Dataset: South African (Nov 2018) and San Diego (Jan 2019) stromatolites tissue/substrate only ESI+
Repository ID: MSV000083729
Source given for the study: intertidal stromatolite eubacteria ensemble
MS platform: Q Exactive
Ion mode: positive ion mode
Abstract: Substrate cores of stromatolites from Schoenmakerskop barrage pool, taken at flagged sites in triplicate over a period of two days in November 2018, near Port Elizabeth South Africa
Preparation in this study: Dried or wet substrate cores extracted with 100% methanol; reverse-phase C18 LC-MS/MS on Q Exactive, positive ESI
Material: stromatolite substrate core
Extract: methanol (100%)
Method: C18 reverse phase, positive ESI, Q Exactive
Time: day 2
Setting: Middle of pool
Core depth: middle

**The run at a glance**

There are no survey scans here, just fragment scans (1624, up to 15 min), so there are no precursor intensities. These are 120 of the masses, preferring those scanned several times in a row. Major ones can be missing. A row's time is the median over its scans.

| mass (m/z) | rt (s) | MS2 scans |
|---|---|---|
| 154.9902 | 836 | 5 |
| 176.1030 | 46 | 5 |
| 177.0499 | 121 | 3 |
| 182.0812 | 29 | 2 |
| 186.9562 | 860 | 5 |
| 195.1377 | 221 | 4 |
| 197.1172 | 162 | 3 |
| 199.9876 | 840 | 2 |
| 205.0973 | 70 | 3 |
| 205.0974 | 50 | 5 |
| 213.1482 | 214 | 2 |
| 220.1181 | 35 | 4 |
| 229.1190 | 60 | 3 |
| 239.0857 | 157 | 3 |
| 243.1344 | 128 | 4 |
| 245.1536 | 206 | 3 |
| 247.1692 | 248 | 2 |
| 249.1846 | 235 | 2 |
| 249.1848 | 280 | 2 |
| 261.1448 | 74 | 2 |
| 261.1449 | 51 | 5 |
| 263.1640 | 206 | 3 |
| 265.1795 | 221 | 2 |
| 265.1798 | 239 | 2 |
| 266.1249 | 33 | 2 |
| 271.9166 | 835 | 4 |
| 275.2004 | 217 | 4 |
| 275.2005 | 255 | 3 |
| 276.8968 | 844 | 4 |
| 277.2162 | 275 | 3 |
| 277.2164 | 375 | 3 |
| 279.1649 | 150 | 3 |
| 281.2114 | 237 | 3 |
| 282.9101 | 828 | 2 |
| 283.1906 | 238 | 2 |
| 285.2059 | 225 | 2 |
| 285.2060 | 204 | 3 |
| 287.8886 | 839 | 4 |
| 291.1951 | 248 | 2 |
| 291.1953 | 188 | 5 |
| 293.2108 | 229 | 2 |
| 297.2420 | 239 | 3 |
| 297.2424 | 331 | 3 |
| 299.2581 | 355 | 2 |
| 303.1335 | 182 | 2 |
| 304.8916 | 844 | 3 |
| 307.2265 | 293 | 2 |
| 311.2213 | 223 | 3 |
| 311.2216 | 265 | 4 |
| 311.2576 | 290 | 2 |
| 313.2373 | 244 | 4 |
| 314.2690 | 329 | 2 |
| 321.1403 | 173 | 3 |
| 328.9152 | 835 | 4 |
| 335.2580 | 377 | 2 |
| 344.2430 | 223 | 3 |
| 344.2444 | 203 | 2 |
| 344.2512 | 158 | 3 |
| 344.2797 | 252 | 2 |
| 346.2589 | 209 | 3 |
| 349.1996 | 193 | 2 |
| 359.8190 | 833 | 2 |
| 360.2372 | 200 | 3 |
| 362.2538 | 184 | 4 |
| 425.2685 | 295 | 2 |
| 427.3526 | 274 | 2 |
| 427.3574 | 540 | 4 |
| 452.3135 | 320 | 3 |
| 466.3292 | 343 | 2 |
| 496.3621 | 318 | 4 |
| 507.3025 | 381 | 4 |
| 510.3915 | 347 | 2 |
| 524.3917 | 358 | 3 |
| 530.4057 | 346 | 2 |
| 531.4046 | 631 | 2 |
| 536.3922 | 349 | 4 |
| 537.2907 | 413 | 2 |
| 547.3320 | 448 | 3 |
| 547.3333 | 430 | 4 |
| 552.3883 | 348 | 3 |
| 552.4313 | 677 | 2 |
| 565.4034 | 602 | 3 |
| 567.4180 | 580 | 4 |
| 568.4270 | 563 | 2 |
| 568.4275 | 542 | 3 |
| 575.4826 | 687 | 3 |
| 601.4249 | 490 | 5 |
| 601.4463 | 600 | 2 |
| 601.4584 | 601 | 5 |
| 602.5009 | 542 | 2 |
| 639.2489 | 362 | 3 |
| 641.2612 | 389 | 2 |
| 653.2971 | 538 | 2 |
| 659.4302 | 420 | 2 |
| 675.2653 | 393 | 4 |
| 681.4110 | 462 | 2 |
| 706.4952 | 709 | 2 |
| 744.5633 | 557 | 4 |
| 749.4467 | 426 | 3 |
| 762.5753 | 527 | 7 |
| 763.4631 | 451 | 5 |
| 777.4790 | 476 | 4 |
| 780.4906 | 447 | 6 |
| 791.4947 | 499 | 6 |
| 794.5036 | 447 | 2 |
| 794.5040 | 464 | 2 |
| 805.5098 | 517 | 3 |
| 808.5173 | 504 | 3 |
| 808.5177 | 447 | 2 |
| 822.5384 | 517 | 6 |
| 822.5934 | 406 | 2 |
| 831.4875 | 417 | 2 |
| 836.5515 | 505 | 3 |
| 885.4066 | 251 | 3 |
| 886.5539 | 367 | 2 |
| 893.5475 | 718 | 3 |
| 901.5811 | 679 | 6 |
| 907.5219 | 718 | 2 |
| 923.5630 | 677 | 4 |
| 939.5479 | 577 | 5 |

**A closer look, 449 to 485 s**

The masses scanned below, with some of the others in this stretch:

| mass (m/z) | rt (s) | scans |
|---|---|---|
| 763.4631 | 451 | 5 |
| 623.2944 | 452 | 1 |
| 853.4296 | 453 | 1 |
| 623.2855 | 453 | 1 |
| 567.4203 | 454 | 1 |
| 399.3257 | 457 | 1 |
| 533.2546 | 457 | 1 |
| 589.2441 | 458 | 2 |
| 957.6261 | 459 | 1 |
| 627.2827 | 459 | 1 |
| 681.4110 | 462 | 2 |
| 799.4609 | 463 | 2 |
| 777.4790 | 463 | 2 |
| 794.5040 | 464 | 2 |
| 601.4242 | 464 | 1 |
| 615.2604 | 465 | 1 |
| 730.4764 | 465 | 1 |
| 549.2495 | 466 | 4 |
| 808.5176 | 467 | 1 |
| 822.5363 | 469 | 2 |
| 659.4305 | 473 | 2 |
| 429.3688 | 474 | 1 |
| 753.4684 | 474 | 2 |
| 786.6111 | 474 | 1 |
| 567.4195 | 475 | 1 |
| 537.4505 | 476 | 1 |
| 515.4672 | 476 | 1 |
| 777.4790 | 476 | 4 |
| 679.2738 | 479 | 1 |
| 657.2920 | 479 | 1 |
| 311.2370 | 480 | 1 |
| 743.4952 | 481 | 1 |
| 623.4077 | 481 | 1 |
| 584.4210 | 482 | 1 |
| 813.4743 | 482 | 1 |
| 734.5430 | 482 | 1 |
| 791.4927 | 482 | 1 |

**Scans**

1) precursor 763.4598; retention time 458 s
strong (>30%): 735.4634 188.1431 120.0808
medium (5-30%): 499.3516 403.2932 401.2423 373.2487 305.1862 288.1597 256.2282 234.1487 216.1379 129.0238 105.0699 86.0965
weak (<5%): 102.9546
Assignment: Ion C43H63N4O8+, likely [M+H]+ of C43H62N4O8; structure open. (p = 0.83).
Fragment ions: m/z 86.0965 C5H12N+; m/z 105.0699 C8H9+; m/z 120.0808 C8H10N+; m/z 188.1431 C13H18N+; m/z 216.1379 C14H18NO+; m/z 234.1487 C14H20NO2+; m/z 288.1597 C17H22NO3+; m/z 305.1862 C17H25N2O3+; m/z 373.2487 C22H33N2O3+; m/z 401.2423 C23H33N2O4+; m/z 499.3516 C30H47N2O4+

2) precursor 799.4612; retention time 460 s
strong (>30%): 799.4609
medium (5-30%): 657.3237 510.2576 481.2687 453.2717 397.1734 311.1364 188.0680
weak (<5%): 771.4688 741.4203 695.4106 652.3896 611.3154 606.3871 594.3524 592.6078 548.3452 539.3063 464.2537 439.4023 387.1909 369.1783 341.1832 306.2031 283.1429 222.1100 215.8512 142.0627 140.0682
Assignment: Ion C44H64N4NaO8+, likely [M+Na]+ of C44H64N4O8; structure open. Another ion of the same compound would help confirm this. (p = 0.76).
Fragment ions: m/z 140.0682 C5H11NNaO2+; m/z 142.0627 C8H9NNa+; m/z 188.0680 C9H11NNaO2+; m/z 222.1100 C10H17NNaO3+; m/z 311.1364 C16H20N2NaO3+; m/z 341.1832 C18H26N2NaO3+; m/z 369.1783 C19H26N2NaO4+; m/z 387.1909 C21H27N2O5+; m/z 397.1734 C20H26N2NaO5+; m/z 439.4023 C28H52N2Na+; m/z 464.2537 C27H34N3O4+; m/z 510.2576 C26H37N3NaO6+; m/z 548.3452 C31H47N3NaO4+; m/z 606.3871 C34H53N3NaO5+ (loss of C10H11NO3); m/z 657.3237 C35H46N4NaO7+ (loss of C9H18O); m/z 695.4106 C37H58N3NaO8+•; m/z 771.4688 C43H64N4NaO7+ (loss of CO); m/z 799.4609 precursor

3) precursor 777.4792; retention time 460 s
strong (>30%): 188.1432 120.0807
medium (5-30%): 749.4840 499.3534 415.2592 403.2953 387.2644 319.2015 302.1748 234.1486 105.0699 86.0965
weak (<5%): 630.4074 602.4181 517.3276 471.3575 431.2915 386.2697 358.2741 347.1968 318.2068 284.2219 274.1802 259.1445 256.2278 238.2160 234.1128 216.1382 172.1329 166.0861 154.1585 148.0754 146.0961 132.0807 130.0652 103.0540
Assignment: Elutes with scan 2, and together they fit one molecule, C44H64N4O8, as [M+Na]+ there and [M+H]+ here. So this ion is probably C44H65N4O8+.
Fragment ions: m/z 86.0965 C5H12N+; m/z 105.0699 C8H9+; m/z 120.0807 C8H10N+; m/z 132.0807 C9H10N+; m/z 188.1432 C13H18N+; m/z 216.1382 C14H18NO+; m/z 234.1128 C13H16NO3+; m/z 234.1486 C14H20NO2+; m/z 302.1748 C18H24NO3+; m/z 319.2015 C18H27N2O3+; m/z 387.2644 C23H35N2O3+; m/z 403.2953 C24H39N2O3+; m/z 415.2592 C24H35N2O4+; m/z 471.3575 C29H47N2O3+; m/z 499.3534 C30H47N2O4+; m/z 749.4840 C43H65N4O7+ (loss of CO)

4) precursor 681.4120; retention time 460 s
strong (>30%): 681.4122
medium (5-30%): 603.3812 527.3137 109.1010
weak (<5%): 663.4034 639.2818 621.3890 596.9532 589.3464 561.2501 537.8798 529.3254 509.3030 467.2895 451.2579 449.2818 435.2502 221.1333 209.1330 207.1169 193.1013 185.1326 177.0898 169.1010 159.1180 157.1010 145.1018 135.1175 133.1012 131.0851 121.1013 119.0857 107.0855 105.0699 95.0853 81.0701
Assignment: Ion C42H58NaO6+, likely [M+Na]+ of C42H58O6; structure open. (p = 0.97).
Fragment ions: m/z 81.0701 C6H9+; m/z 95.0853 C7H11+; m/z 105.0699 C8H9+; m/z 107.0855 C8H11+; m/z 109.1010 C8H13+; m/z 119.0857 C9H11+; m/z 131.0851 C10H11+; m/z 133.1012 C10H13+; m/z 135.1175 C10H15+; m/z 145.1018 C11H13+; m/z 157.1010 C12H13+; m/z 169.1010 C13H13+; m/z 185.1326 C14H17+; m/z 193.1013 C15H13+; m/z 207.1169 C16H15+; m/z 209.1330 C16H17+; m/z 221.1333 C17H17+; m/z 435.2502 C26H36NaO4+; m/z 449.2818 C31H38NaO+; m/z 621.3890 C40H54NaO4+ (loss of C2H4O2); m/z 663.4034 C42H56NaO5+ (loss of H2O); m/z 681.4122 precursor

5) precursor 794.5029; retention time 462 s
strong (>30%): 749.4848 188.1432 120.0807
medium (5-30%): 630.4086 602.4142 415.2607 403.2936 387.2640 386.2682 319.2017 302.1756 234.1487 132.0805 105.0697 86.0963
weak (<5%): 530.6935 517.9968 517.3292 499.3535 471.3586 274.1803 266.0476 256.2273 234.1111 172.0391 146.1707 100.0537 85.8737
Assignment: Appears at about the same time as scan 2, and together they fit one molecule, C44H64N4O8, as [M+Na]+ there and [M+NH4]+ here. So this ion is probably C44H68N5O8+.
Fragment ions: m/z 86.0963 C5H12N+; m/z 105.0697 C8H9+; m/z 120.0807 C8H10N+; m/z 132.0805 C9H10N+; m/z 188.1432 C13H18N+; m/z 234.1487 C14H20NO2+; m/z 256.2273 C15H30NO2+; m/z 274.1803 C17H24NO2+; m/z 302.1756 C18H24NO3+; m/z 319.2017 C18H27N2O3+; m/z 386.2682 C24H36NO3+; m/z 387.2640 C23H35N2O3+; m/z 471.3586 C29H47N2O3+; m/z 749.4848 C43H65N4O7+ (loss of CH3NO)

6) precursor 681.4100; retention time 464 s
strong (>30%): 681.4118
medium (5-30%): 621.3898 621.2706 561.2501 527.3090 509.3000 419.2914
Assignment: Composition C42H58NaO6+; not identified further. A better scan would help confirm this.

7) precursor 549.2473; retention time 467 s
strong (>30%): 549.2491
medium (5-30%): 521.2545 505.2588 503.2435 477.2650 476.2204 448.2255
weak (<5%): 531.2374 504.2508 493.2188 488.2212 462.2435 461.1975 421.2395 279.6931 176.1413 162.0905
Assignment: Best ion formula, uncertain: C33H33N4O4+. (p = 0.58).
Fragment ions: m/z 421.2395 C28H29N4+ (loss of C5H4O4); m/z 461.1975 C29H25N4O2+ (loss of C4H8O2); m/z 462.2435 C32H32NO2+ (loss of CHN3O2); m/z 477.2650 C31H33N4O+ (loss of C2O3); m/z 503.2435 C32H31N4O2+ (loss of CH2O2); m/z 505.2588 C32H33N4O2+ (loss of CO2); m/z 521.2545 C32H33N4O3+ (loss of CO); m/z 531.2374 C33H31N4O3+ (loss of H2O); m/z 549.2491 precursor
Structure candidates for C33H32N4O4 [M+H]+, most likely first: 0.09 C=Cc1c(C)c2cc3nc4c5c6[nH]c(cc7nc(cc1[nH]2)C(C)=C7CC)c(C)c6C(=O)OC5(O)C(=O)CCC4C3C; 0.05 C=CC1=C(C)c2cc3[nH]c(c4c5[nH]c(cc6nc(cc1n2)C(C)=C6CC)c(C)c5C(=O)OC4=O)C(CCC=O)C3C (in silico); 0.86 not listed

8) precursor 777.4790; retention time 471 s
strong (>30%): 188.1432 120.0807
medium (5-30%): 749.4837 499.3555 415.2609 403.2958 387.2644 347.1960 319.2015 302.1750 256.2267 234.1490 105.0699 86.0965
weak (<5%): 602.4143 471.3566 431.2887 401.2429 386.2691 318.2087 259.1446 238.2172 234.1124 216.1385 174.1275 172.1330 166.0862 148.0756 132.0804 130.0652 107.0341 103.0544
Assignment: Ion C44H65N4O8+, likely [M+H]+ of C44H64N4O8; structure open. (p = 0.81). Class: Peptidomimetics.
Fragment ions: m/z 86.0965 C5H12N+; m/z 105.0699 C8H9+; m/z 120.0807 C8H10N+; m/z 174.1275 C12H16N+; m/z 188.1432 C13H18N+; m/z 216.1385 C14H18NO+; m/z 234.1490 C14H20NO2+; m/z 256.2267 C15H30NO2+; m/z 302.1750 C18H24NO3+; m/z 319.2015 C18H27N2O3+; m/z 347.1960 C19H27N2O4+; m/z 386.2691 C24H36NO3+; m/z 387.2644 C23H35N2O3+; m/z 403.2958 C24H39N2O3+; m/z 749.4837 C43H65N4O7+ (loss of CO)

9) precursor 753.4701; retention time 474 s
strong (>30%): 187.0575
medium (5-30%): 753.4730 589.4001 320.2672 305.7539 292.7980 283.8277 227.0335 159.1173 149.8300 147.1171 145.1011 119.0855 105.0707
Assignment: Best ion formula, uncertain: C46H66NaO7+. A better scan would help confirm this. (p = 0.71).
Fragment ions: m/z 105.0707 C8H9+; m/z 119.0855 C9H11+; m/z 145.1011 C11H13+; m/z 147.1171 C11H15+; m/z 159.1173 C12H15+; m/z 187.0575 C6H12NaO5+; m/z 227.0335 C13H7O4+; m/z 589.4001 C40H54NaO2+ (loss of C6H12O5); m/z 753.4730 precursor
Structure candidates for C46H66O7 [M+Na]+, most likely first: 0.10 Myxoxanthophyll, CC(C=CC=C(C)C=CC=C(C)C=CC(OC1OC(C)C(O)C(O)C1O)C(C)(C)O)=CC=CC=C(C)C=CC=C(C)C=CC1=C(C)CC(O)CC1(C)C; 0.90 not listed

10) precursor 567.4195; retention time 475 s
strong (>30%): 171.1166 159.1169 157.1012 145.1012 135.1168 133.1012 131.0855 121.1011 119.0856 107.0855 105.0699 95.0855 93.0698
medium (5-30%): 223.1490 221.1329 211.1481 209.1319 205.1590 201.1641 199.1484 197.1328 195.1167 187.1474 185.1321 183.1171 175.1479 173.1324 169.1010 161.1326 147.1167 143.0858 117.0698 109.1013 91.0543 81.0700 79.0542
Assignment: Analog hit: Antheraxanthin | CC(C=CC=C(C)C=CC1=C(C)CC(O)CC1(C)C)=CC=CC=C(C)C=CC=C(C)C=CC12OC1(C)CC(O)CC2(C)C | [M+H]+ | delta -18.0106 | -H2O. 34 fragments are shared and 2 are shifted. That gives C40H55O2+. Likely change: water lost: an anhydro form, or an in-source dehydration ion of the same compound. The link is tentative.
Fragment ions: m/z 93.0698 C7H9+; m/z 95.0855 C7H11+; m/z 105.0699 C8H9+; m/z 107.0855 C8H11+; m/z 109.1013 C8H13+; m/z 119.0856 C9H11+; m/z 131.0855 C10H11+; m/z 133.1012 C10H13+; m/z 135.1168 C10H15+; m/z 143.0858 C11H11+; m/z 145.1012 C11H13+; m/z 147.1167 C11H15+; m/z 157.1012 C12H13+; m/z 159.1169 C12H15+; m/z 161.1326 C12H17+; m/z 169.1010 C13H13+; m/z 171.1166 C13H15+; m/z 173.1324 C13H17+; m/z 175.1479 C13H19+; m/z 183.1171 C14H15+; m/z 185.1321 C14H17+; m/z 187.1474 C14H19+; m/z 195.1167 C15H15+; m/z 197.1328 C15H17+; m/z 199.1484 C15H19+; m/z 201.1641 C15H21+; m/z 209.1319 C16H17+; m/z 211.1481 C16H19+; m/z 221.1329 C17H17+; m/z 223.1490 C17H19+

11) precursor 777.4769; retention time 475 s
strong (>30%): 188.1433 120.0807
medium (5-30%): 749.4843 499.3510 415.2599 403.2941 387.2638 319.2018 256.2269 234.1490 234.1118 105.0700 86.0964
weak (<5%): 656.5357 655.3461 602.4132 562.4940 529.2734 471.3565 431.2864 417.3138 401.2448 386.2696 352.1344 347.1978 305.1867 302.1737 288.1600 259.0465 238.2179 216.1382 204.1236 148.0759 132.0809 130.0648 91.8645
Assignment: Ion C44H65N4O8+, likely [M+H]+ of C44H64N4O8; structure open. (p = 0.81).
Fragment ions: m/z 86.0964 C5H12N+; m/z 105.0700 C8H9+; m/z 120.0807 C8H10N+; m/z 188.1433 C13H18N+; m/z 216.1382 C14H18NO+; m/z 234.1118 C13H16NO3+; m/z 234.1490 C14H20NO2+; m/z 256.2269 C15H30NO2+; m/z 305.1867 C17H25N2O3+; m/z 319.2018 C18H27N2O3+; m/z 387.2638 C23H35N2O3+; m/z 403.2941 C24H39N2O3+; m/z 415.2599 C24H35N2O4+; m/z 749.4843 C43H65N4O7+ (loss of CO)

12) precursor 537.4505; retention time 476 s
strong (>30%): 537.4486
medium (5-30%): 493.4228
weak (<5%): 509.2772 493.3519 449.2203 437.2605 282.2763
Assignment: Ion C31H62NaO5+, likely [M+Na]+ of C31H62O5; structure open. Another ion of the same compound would help confirm this. (p = 0.90).
Fragment ions: m/z 493.4228 C29H58NaO4+ (loss of C2H4O); m/z 537.4486 precursor

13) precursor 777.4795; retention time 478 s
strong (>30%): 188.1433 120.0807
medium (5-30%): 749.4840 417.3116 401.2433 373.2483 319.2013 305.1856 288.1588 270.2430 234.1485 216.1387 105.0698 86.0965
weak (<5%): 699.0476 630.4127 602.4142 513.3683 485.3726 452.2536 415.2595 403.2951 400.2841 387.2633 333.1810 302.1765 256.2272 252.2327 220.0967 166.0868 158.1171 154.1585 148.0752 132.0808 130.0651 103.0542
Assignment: Ion C44H65N4O8+, likely [M+H]+ of C44H64N4O8; structure open. A better scan would help confirm this. (p = 0.76).
Fragment ions: m/z 86.0965 C5H12N+; m/z 105.0698 C8H9+; m/z 120.0807 C8H10N+; m/z 188.1433 C13H18N+; m/z 216.1387 C14H18NO+; m/z 234.1485 C14H20NO2+; m/z 270.2430 C16H32NO2+; m/z 288.1588 C17H22NO3+; m/z 305.1856 C17H25N2O3+; m/z 319.2013 C18H27N2O3+; m/z 373.2483 C22H33N2O3+; m/z 401.2433 C23H33N2O4+; m/z 403.2951 C24H39N2O3+; m/z 417.3116 C25H41N2O3+; m/z 602.4142 C34H56N3O6+ (loss of C10H9NO2); m/z 749.4840 C43H65N4O7+ (loss of CO)

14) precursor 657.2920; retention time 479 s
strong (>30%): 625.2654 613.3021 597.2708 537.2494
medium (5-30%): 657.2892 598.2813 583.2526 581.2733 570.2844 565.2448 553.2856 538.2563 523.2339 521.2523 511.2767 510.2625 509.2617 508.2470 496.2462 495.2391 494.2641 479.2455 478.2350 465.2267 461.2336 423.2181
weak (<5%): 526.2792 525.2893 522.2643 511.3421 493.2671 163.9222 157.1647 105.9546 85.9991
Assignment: Ion C36H41N4O8+, likely [M+H]+ of C36H40N4O8; structure open. (p = 0.93).
Fragment ions: m/z 423.2181 C27H27N4O+; m/z 494.2641 C28H36N3O5+ (loss of C8H5NO3); m/z 495.2391 C30H31N4O3+ (loss of C6H10O5); m/z 508.2470 C33H34NO4+ (loss of C3H7N3O4); m/z 521.2523 C31H37O7+ (loss of C5H4N4O); m/z 565.2448 C33H33N4O5+ (loss of C3H8O3); m/z 570.2844 C35H40NO6+ (loss of CHN3O2); m/z 597.2708 C34H37N4O6+ (loss of C2H4O2); m/z 613.3021 C35H41N4O6+ (loss of CO2); m/z 625.2654 C35H37N4O7+ (loss of CH4O); m/z 657.2892 precursor

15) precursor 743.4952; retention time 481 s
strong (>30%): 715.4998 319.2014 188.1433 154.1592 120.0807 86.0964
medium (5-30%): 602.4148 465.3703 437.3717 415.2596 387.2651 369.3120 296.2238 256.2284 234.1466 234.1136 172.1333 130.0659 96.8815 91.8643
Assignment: Ion C41H67N4O8+, likely [M+H]+ of C41H66N4O8; structure open. (p = 0.96). Class: Peptidomimetics.
Fragment ions: m/z 86.0964 C5H12N+; m/z 120.0807 C8H10N+; m/z 130.0659 C9H8N+; m/z 154.1592 C10H20N+; m/z 172.1333 C9H18NO2+; m/z 188.1433 C13H18N+; m/z 319.2014 C18H27N2O3+; m/z 369.3120 C21H41N2O3+; m/z 387.2651 C23H35N2O3+; m/z 415.2596 C24H35N2O4+; m/z 465.3703 C27H49N2O4+; m/z 602.4148 C34H56N3O6+ (loss of C7H11NO2); m/z 715.4998 C40H67N4O7+ (loss of CO)

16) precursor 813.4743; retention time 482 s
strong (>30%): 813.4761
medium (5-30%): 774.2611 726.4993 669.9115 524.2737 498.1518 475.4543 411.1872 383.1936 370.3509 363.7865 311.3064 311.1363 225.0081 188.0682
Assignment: Best ion formula, uncertain: C45H66N4NaO8+. Another ion of the same compound would help confirm this. (p = 0.66).
Fragment ions: m/z 188.0682 C9H11NNaO2+; m/z 311.1363 C16H20N2NaO3+; m/z 311.3064 C19H39N2O+; m/z 411.1872 C18H27N4O7+; m/z 498.1518 C27H25NNaO7+; m/z 813.4761 precursor

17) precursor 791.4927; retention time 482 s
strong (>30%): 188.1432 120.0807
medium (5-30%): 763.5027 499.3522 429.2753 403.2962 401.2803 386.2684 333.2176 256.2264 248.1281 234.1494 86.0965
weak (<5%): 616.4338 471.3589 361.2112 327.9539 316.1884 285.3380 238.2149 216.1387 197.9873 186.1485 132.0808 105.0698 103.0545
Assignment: Ion C45H67N4O8+, likely [M+H]+ of C45H66N4O8; structure open. (p = 0.70).
Fragment ions: m/z 86.0965 C5H12N+; m/z 105.0698 C8H9+; m/z 120.0807 C8H10N+; m/z 188.1432 C13H18N+; m/z 234.1494 C14H20NO2+; m/z 248.1281 C14H18NO3+; m/z 256.2264 C15H30NO2+; m/z 333.2176 C19H29N2O3+; m/z 386.2684 C24H36NO3+; m/z 401.2803 C24H37N2O3+; m/z 403.2962 C24H39N2O3+; m/z 429.2753 C25H37N2O4+; m/z 499.3522 C30H47N2O4+; m/z 763.5027 C44H67N4O7+ (loss of CO)

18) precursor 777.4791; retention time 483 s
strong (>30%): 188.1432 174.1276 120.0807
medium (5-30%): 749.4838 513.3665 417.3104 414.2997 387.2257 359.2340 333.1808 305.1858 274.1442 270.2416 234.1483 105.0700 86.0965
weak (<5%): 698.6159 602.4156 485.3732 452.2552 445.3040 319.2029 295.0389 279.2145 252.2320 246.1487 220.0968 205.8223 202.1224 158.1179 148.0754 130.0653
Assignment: Best ion formula, uncertain: C44H65N4O8+. (p = 0.60).
Fragment ions: m/z 86.0965 C5H12N+; m/z 105.0700 C8H9+; m/z 120.0807 C8H10N+; m/z 174.1276 C12H16N+; m/z 188.1432 C13H18N+; m/z 202.1224 C13H16NO+; m/z 220.0968 C12H14NO3+; m/z 234.1483 C14H20NO2+; m/z 274.1442 C16H20NO3+; m/z 305.1858 C17H25N2O3+; m/z 333.1808 C18H25N2O4+; m/z 359.2340 C21H31N2O3+; m/z 414.2997 C26H40NO3+; m/z 417.3104 C25H41N2O3+; m/z 485.3732 C30H49N2O3+; m/z 602.4156 C34H56N3O6+ (loss of C10H9NO2); m/z 749.4838 C43H65N4O7+ (loss of CO)

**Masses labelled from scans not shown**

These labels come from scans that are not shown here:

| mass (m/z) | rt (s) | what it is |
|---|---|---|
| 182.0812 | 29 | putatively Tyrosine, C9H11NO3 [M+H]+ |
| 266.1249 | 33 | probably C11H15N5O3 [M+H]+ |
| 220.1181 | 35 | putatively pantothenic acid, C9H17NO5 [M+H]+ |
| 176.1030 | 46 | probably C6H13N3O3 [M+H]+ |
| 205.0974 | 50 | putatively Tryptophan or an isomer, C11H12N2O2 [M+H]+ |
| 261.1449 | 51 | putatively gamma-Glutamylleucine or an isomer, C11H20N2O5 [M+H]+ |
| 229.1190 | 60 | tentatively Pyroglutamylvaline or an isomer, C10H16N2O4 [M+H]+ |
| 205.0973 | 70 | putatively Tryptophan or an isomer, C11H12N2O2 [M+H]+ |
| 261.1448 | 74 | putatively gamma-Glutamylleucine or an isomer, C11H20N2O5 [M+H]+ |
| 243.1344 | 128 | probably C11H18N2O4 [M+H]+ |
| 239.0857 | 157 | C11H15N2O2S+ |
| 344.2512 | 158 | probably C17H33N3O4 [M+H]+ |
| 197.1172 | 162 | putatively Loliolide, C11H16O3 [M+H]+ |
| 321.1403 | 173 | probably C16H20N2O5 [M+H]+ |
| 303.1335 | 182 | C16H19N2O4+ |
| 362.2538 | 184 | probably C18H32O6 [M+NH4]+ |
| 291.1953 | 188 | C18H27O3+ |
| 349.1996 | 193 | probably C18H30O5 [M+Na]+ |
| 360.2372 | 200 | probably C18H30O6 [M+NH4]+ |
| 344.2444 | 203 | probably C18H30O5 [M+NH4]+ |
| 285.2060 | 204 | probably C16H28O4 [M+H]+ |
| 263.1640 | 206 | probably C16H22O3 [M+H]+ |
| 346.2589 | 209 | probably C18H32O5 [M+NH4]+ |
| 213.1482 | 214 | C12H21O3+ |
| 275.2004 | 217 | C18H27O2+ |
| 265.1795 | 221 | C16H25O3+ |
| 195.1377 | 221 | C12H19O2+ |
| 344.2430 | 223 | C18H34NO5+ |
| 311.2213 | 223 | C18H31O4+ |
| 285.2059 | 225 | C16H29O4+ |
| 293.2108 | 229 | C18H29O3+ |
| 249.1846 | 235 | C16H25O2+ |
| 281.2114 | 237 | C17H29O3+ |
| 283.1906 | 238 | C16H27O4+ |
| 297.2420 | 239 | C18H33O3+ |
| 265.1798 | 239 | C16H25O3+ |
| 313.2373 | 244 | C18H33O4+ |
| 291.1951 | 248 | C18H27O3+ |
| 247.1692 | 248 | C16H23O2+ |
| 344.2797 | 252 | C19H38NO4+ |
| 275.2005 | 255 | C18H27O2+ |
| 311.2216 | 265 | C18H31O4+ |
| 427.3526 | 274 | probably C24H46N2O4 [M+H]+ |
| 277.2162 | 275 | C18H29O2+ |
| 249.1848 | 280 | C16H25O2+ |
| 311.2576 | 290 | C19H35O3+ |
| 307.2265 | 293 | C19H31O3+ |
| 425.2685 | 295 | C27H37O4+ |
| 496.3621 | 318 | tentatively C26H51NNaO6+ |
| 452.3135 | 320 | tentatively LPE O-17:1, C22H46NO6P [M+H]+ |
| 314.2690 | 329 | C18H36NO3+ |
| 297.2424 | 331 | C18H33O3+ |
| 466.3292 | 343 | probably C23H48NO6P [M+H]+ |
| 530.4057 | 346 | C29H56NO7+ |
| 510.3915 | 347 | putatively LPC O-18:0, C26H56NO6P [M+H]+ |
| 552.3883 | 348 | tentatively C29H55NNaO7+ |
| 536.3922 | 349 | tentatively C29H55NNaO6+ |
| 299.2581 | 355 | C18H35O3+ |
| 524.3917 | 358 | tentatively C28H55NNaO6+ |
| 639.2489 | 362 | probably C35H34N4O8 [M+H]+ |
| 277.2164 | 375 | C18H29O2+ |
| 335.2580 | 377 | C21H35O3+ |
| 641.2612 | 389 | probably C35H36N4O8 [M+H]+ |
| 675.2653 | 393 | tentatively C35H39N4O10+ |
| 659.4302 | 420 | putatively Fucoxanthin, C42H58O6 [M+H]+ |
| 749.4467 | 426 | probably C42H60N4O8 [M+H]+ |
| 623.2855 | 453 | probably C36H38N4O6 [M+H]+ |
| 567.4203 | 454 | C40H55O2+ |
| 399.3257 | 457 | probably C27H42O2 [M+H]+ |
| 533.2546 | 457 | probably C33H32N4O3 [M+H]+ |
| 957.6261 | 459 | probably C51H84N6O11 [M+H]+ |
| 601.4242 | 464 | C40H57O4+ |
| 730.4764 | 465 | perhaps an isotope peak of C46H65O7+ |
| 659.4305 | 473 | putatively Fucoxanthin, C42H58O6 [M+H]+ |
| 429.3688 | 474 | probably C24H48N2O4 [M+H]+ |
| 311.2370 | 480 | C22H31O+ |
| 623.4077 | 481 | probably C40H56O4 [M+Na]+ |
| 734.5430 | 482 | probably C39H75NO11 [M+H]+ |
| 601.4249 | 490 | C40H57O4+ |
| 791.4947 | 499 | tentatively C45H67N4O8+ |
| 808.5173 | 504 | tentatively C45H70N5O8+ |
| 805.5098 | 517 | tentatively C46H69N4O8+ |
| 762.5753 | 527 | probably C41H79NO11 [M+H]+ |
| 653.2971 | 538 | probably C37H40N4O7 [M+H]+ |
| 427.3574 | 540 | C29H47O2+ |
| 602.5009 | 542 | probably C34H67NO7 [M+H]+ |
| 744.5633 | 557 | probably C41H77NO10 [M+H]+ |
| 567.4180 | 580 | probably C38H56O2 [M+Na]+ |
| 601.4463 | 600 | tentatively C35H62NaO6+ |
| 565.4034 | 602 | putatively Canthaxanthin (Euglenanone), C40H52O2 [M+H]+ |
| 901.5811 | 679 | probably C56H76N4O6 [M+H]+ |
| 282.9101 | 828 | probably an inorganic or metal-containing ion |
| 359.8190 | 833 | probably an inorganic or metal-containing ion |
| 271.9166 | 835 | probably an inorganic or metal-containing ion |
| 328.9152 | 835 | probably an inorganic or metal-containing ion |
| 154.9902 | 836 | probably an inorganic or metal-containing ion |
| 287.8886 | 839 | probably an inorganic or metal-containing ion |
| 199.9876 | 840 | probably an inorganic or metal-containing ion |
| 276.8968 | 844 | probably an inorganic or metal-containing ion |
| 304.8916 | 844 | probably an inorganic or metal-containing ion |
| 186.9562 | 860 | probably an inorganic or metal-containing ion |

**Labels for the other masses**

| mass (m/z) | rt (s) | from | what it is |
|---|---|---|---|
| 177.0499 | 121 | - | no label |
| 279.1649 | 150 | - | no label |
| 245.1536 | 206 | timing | probably [M+H-H2O]+ of the molecule that gives 263.1640 (C16H22O3) |
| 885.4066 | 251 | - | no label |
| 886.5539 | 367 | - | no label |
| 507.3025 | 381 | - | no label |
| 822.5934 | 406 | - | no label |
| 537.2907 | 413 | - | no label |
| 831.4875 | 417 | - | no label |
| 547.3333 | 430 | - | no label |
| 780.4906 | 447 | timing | probably [M+NH4]+ of the molecule that gives 763.4631 (C43H62N4O8) |
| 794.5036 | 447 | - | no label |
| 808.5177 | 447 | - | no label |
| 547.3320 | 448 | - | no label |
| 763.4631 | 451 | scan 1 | probably C43H62N4O8 [M+H]+ |
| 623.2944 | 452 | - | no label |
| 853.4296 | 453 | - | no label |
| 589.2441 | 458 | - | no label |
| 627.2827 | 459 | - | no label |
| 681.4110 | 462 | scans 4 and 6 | probably C42H58O6 [M+Na]+ |
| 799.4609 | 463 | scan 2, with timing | probably [M+Na]+ of the molecule that gives 777.4790 (C44H64N4O8) |
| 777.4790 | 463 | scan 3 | probably C44H64N4O8 [M+H]+ |
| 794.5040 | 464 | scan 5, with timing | probably [M+NH4]+ of the molecule that gives 777.4790 (C44H64N4O8) |
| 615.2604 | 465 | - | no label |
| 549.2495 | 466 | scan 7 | tentatively C33H33N4O4+ |
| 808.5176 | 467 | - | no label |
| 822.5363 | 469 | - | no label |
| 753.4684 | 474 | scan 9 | tentatively C46H66NaO7+ |
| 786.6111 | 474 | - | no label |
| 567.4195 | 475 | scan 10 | C40H55O2+ |
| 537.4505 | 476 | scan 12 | probably C31H62O5 [M+Na]+ |
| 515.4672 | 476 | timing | probably [M+H]+ of the molecule that gives 537.4505 (C31H62O5) |
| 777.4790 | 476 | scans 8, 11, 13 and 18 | probably C44H64N4O8 [M+H]+ |
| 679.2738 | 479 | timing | probably [M+Na]+ of the molecule that gives 657.2920 (C36H40N4O8) |
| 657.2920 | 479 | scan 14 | probably C36H40N4O8 [M+H]+ |
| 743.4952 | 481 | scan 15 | probably C41H66N4O8 [M+H]+ |
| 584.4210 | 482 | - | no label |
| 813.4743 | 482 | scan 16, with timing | probably [M+Na]+ of the molecule that gives 791.4927 (C45H66N4O8) |
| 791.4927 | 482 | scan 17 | probably C45H66N4O8 [M+H]+ |
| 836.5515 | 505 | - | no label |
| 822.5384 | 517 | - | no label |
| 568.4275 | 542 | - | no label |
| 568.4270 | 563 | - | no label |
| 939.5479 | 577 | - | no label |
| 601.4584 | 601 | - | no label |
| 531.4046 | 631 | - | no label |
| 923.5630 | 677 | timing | probably [M+Na]+ of the molecule that gives 901.5811 (C56H76N4O6) |
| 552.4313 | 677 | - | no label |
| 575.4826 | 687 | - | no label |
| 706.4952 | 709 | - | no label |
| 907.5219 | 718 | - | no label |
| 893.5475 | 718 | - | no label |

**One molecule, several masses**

- At 206 s, 2 masses probably come from one molecule, C16H22O3: 263.1640 [M+H]+ and 245.1536 [M+H-H2O]+.
- At 451 s, 2 masses probably come from one molecule, C43H62N4O8: 763.4631 [M+H]+ and 780.4906 [M+NH4]+.
- At 463 s, 3 masses probably come from one molecule, C44H64N4O8: 777.4790 [M+H]+, 799.4609 [M+Na]+ and 794.5040 [M+NH4]+.
- At 476 s, 2 masses probably come from one molecule, C31H62O5: 537.4505 [M+Na]+ and 515.4672 [M+H]+.
- At 479 s, 2 masses probably come from one molecule, C36H40N4O8: 657.2920 [M+H]+ and 679.2738 [M+Na]+.
- At 482 s, 2 masses probably come from one molecule, C45H66N4O8: 791.4927 [M+H]+ and 813.4743 [M+Na]+.
- At 679 s, 2 masses probably come from one molecule, C56H76N4O6: 901.5811 [M+H]+ and 923.5630 [M+Na]+.